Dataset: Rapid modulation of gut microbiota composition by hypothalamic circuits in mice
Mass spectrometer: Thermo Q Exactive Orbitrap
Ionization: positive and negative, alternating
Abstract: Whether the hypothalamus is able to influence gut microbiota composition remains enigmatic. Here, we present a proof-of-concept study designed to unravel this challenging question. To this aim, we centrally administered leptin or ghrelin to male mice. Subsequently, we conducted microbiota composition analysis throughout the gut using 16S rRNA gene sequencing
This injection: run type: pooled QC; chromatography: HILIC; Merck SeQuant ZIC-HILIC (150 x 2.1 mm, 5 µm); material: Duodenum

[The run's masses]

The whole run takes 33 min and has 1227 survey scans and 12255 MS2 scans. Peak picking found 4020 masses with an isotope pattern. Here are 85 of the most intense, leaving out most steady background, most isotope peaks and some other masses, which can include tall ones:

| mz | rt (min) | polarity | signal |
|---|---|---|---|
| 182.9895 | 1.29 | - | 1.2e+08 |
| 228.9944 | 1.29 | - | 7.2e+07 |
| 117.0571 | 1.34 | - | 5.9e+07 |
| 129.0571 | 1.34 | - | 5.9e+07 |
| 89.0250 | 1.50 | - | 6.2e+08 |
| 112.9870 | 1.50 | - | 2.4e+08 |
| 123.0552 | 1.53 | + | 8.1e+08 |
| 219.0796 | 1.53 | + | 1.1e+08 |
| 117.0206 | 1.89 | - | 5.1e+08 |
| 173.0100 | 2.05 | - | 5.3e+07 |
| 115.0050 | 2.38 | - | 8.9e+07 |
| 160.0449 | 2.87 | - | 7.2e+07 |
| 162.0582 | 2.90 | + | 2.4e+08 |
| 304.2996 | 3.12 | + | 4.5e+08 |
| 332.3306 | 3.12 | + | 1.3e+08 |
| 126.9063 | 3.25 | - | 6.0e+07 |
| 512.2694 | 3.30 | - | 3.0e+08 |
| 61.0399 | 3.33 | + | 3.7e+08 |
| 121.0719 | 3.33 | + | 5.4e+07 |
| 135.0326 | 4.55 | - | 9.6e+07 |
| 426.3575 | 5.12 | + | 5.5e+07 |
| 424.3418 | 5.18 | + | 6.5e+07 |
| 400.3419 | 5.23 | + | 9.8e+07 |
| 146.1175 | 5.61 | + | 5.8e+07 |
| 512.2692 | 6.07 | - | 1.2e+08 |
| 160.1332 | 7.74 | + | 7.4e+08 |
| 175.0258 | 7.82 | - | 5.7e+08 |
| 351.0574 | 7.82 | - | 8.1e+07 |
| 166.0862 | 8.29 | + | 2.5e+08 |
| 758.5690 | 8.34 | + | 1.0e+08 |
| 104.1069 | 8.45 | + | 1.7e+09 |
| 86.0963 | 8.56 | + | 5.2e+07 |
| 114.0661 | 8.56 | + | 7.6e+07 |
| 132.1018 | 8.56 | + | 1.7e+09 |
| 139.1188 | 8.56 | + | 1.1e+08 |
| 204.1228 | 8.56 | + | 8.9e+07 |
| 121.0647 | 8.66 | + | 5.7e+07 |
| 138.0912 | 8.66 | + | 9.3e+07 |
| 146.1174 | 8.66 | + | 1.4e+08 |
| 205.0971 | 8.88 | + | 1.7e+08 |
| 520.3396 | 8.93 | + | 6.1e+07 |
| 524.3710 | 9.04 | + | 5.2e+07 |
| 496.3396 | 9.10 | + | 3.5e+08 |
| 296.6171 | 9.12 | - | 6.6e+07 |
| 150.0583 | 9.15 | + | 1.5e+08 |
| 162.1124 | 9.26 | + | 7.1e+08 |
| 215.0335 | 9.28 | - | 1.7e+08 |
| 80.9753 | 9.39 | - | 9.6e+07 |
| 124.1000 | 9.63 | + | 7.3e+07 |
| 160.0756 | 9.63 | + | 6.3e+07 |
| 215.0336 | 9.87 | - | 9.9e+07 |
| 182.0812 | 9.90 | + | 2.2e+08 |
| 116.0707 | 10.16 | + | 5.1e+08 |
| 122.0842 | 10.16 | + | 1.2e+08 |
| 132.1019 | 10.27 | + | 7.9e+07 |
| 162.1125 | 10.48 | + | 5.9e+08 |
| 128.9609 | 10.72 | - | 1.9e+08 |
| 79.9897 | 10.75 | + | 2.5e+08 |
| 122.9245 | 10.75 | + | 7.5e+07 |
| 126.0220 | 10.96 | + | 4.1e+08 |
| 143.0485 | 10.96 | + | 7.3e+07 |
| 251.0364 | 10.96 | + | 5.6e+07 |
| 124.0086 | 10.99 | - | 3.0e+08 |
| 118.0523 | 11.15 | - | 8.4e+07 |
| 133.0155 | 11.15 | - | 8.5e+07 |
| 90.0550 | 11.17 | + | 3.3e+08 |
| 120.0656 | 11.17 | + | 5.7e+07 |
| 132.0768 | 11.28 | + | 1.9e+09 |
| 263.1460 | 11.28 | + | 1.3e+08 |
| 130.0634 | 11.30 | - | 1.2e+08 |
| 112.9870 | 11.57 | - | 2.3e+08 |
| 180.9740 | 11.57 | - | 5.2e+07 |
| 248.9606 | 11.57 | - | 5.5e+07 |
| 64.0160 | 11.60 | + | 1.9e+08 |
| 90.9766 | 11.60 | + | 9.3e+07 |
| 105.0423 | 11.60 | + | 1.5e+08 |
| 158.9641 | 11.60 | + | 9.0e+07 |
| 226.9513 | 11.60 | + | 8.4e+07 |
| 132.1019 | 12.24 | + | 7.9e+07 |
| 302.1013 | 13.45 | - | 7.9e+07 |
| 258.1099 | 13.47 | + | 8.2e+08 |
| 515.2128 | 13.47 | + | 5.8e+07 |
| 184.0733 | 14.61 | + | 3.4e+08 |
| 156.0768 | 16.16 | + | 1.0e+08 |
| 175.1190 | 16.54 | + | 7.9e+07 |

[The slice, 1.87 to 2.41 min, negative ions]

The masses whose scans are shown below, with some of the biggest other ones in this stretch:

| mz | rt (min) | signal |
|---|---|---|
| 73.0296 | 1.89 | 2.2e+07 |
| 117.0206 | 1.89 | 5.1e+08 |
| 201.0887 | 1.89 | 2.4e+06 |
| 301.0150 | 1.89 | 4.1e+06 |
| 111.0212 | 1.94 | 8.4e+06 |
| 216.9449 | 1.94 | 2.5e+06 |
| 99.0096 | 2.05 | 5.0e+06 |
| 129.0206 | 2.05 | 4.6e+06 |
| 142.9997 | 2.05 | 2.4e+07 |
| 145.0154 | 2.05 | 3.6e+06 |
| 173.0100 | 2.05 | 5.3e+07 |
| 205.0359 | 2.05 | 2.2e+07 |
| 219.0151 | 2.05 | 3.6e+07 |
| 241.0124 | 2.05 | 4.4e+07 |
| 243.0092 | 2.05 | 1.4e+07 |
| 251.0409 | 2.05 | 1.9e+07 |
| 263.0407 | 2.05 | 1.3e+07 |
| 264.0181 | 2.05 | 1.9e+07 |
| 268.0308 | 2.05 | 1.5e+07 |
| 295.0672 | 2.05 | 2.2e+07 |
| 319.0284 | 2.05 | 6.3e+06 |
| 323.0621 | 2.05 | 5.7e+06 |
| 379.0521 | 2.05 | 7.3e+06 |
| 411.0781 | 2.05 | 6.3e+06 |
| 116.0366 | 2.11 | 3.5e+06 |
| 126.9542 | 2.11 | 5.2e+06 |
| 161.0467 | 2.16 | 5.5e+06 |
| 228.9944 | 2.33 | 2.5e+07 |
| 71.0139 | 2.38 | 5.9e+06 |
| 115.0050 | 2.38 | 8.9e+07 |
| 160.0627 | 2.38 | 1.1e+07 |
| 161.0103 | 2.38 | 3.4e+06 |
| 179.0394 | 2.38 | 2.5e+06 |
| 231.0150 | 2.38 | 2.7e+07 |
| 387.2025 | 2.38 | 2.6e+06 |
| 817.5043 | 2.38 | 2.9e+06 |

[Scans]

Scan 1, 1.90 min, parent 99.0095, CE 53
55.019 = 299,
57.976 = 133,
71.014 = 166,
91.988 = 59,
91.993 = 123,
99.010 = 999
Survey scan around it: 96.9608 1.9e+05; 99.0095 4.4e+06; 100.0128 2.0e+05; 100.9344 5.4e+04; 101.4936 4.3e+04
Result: Losses from the precursor: CO to 71.014, CO2 to 55.019. Fragments with one fitting formula: 71.014 C3H3O2-, 55.019 C3H3O-.

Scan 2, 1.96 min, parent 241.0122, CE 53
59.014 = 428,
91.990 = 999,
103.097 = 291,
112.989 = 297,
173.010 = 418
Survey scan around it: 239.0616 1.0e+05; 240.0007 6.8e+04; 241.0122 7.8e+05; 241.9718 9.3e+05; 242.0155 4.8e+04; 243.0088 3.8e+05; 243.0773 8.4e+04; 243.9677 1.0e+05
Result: Best ion formula, uncertain: C7H10ClO7-. This ion alone may not settle the call.
Peak formulas, by exact mass:
- 59.014 C2H3O2-
- 173.010 C6H5O6-

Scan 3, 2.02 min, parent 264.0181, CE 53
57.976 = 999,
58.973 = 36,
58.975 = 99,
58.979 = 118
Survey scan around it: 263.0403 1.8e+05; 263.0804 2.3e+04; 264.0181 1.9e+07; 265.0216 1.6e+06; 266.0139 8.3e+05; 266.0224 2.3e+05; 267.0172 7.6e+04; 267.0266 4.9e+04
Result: Likely inorganic or metal-containing ion.

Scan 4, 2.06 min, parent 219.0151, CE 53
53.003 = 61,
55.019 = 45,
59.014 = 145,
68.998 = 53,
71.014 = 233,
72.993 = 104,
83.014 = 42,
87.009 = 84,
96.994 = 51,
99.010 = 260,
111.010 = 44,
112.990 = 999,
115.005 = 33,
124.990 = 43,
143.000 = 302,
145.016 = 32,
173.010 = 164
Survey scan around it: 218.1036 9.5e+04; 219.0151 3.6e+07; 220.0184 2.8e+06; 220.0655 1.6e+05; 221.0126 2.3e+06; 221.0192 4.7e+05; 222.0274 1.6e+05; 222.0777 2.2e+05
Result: The ion is C7H7O8-.

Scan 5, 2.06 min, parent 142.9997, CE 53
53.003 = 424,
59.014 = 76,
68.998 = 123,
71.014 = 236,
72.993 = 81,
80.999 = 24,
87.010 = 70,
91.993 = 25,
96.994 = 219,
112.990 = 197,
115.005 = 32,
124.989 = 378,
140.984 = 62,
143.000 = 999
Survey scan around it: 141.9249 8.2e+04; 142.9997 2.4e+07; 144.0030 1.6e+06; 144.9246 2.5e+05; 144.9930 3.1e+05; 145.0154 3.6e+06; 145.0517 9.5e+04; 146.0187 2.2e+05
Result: Losses from the precursor: H2O to 124.989, CH2O to 112.990, CH2O2 to 96.994, C2H2O3 to 68.998. Fragments with one fitting formula: 72.993 C2HO3-, 71.014 C3H3O2-.

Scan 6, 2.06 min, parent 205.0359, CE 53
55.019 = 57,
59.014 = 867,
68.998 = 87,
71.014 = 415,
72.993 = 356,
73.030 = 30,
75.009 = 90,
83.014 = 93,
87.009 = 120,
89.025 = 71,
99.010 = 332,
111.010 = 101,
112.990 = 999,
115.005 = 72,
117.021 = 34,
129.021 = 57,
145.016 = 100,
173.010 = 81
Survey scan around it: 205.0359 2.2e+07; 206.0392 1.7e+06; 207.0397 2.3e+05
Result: Elutes with scan 2, and together they fit one molecule, C7H10O7, as [M+Cl]- there and [M-H]- here. The ion is then C7H9O7-.
Peak formulas, by exact mass:
- 55.019 C3H3O-
- 59.014 C2H3O2-
- 68.998 C3HO2-
- 71.014 C3H3O2-
- 72.993 C2HO3-
- 75.009 C2H3O3-
- 83.014 C4H3O2-
- 87.009 C3H3O3-
- 89.025 C3H5O3-
- 99.010 C4H3O3-
- 173.010 C6H5O6- loss of CH4O

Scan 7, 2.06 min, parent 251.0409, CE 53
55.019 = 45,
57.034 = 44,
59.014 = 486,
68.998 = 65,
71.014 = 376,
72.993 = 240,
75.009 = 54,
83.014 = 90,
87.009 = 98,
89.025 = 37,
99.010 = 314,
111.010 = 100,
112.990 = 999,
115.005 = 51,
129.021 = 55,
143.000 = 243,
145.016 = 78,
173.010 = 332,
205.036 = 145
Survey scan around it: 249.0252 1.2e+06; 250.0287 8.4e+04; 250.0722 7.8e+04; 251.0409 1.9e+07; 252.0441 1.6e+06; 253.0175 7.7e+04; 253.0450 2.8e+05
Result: Elutes with scan 2, and together they fit one molecule, C7H10O7, as [M+Cl]- there and [M+HCOO]- here. The ion is then C8H11O9-.

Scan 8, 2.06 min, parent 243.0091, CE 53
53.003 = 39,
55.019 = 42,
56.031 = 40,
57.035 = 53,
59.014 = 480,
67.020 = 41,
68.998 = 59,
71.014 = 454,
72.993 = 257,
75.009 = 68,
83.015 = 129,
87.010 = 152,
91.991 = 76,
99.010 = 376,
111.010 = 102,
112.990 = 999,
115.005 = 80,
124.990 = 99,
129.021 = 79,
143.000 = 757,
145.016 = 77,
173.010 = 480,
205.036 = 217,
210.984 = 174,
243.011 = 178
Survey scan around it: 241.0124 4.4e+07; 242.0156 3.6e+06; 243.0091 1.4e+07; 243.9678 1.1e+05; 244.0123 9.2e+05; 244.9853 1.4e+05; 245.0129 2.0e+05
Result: Fragments with one fitting formula: 75.009 C2H3O3-, 72.993 C2HO3-, 71.014 C3H3O2-, 59.014 C2H3O2-, 57.035 C3H5O-.

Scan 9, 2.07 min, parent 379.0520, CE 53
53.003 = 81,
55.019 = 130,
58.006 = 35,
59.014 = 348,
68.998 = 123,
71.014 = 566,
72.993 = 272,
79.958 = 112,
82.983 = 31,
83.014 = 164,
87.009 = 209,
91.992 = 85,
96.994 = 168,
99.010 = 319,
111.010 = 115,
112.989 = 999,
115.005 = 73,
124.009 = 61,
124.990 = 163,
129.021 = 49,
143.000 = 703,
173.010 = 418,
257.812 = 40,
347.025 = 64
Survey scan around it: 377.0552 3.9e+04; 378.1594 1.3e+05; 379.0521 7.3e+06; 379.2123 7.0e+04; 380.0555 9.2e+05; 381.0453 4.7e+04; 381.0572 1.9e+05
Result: Fragments with one fitting formula: 83.014 C4H3O2-, 72.993 C2HO3-, 71.014 C3H3O2-, 59.014 C2H3O2-, 55.019 C3H3O-.

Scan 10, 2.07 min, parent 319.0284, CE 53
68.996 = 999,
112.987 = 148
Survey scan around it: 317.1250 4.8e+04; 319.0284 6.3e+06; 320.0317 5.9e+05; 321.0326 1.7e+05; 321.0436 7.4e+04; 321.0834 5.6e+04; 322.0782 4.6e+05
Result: Comes out with scan 2, and the two masses fit one molecule, C7H10O7, as [M+Cl]- there and [M+CF3COO]- here. The ion is then C9H10F3O9-.
Peak formulas, by exact mass:
- 68.996 CF3-

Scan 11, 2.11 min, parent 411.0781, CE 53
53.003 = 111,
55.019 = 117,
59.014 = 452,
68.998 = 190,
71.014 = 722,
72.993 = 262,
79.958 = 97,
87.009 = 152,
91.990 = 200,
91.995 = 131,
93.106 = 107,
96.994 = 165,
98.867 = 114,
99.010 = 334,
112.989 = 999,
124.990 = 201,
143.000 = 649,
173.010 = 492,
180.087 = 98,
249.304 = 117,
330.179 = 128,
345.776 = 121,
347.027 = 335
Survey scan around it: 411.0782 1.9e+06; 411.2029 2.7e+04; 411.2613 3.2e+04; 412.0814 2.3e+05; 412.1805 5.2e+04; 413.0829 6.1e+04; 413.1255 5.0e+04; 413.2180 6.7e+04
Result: Comes out with scan 2, and the two masses fit one molecule, C7H10O7, as [M+Cl]- there and [2M-H]- here. The ion is then C14H19O14-.
Peak formulas, by exact mass:
- 53.003 C3HO-
- 55.019 C3H3O-
- 59.014 C2H3O2-
- 68.998 C3HO2-
- 71.014 C3H3O2-
- 72.993 C2HO3-
- 87.009 C3H3O3-
- 96.994 C4HO3-
- 99.010 C4H3O3-
- 173.010 C6H5O6-

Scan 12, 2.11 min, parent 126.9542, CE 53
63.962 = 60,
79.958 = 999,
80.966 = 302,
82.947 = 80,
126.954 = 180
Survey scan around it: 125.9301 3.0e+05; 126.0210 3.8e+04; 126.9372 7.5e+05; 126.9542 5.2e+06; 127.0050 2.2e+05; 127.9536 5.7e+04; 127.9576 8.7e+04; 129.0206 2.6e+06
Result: Likely inorganic or metal-containing ion.

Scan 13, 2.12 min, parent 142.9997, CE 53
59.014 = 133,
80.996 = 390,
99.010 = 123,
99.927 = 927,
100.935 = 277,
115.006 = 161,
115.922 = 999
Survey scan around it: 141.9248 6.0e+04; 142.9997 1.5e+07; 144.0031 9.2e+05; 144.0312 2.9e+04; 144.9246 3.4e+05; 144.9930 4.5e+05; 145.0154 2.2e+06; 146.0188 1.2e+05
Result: Losses from the precursor: CO to 115.006, CO2 to 99.010.

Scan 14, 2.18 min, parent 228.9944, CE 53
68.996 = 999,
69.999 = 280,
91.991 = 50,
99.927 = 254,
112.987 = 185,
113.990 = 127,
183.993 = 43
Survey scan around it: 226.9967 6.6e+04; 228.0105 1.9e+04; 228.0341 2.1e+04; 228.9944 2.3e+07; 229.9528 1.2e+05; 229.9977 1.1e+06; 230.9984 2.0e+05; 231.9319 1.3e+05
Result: The ion is C4H3F6O4-. This scan alone may not settle the call.
Peak formulas, by exact mass:
- 68.996 CF3-

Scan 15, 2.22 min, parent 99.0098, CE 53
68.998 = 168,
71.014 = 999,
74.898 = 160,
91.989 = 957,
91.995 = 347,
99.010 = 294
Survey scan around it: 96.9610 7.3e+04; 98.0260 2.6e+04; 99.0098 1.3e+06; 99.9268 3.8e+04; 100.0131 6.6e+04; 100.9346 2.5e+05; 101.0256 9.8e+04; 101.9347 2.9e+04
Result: Losses from the precursor: CO to 71.014, CH2O to 68.998. Fragments with one fitting formula: 71.014 C3H3O2-.

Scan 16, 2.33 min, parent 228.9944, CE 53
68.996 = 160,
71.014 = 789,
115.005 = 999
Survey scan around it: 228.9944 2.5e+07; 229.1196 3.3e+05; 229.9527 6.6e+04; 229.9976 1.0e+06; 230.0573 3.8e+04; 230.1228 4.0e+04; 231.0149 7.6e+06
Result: The ion is C4H3F6O4-. This scan alone may not settle the call.

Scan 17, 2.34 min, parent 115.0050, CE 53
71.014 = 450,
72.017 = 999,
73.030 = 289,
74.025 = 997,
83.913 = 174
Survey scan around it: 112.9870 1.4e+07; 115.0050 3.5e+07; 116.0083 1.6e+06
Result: Fragments with one fitting formula: 71.014 C3H3O2-.

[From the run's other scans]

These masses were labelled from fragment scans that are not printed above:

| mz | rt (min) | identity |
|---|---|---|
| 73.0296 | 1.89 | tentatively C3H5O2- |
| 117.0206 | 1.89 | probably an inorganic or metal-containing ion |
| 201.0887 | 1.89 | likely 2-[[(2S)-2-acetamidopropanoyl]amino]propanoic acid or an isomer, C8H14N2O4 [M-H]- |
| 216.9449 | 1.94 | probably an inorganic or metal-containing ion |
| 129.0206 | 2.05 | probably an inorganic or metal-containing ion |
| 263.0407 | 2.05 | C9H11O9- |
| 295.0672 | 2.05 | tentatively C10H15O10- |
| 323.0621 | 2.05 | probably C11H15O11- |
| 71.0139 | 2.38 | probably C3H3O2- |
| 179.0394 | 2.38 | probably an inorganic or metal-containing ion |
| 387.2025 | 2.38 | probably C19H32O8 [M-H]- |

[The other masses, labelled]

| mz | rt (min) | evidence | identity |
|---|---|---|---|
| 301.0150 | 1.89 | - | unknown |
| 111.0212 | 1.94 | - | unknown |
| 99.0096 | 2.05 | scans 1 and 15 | unknown |
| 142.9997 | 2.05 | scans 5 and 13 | unknown |
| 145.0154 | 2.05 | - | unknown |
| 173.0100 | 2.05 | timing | probably an in-source fragment of the molecule that gives 241.0124 (tentatively C7H10O7) |
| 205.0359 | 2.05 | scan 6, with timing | probably [M-H]- of the molecule that gives 241.0124 (tentatively C7H10O7) |
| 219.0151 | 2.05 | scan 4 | probably C7H7O8- |
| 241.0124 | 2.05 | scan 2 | tentatively C7H10ClO7-, which with 205.0359, 251.0409, 268.0308, 319.0284, 411.0781 and 173.0100 fits [M+Cl]- of C7H10O7 |
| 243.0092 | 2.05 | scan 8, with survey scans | probably an isotope peak of 241.0124 |
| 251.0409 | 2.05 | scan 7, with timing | probably [M+HCOO]- of the molecule that gives 241.0124 (tentatively C7H10O7) |
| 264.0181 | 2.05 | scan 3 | probably an inorganic or metal-containing ion |
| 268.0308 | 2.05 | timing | probably [M+NO3]- of the molecule that gives 241.0124 (tentatively C7H10O7) |
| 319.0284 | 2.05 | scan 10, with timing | probably [M+CF3COO]- of the molecule that gives 241.0124 (tentatively C7H10O7) |
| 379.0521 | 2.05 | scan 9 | unknown |
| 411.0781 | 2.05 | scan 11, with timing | probably [2M-H]- of the molecule that gives 241.0124 (tentatively C7H10O7) |
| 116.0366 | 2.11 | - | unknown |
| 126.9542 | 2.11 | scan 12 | probably an inorganic or metal-containing ion |
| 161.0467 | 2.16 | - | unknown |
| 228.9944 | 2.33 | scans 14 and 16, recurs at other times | probably C4H3F6O4- (perhaps background, or a peak's tail) |
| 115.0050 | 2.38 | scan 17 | unknown |
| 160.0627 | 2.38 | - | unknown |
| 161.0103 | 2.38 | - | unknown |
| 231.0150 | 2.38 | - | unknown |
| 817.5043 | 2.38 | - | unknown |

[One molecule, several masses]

- At 2.05 min, 7 masses probably come from one molecule, C7H10O7: 241.0124 [M+Cl]-, 205.0359 [M-H]-, 251.0409 [M+HCOO]-, 268.0308 [M+NO3]-, 319.0284 [M+CF3COO]-, 411.0781 [2M-H]- and 173.0100 fragment.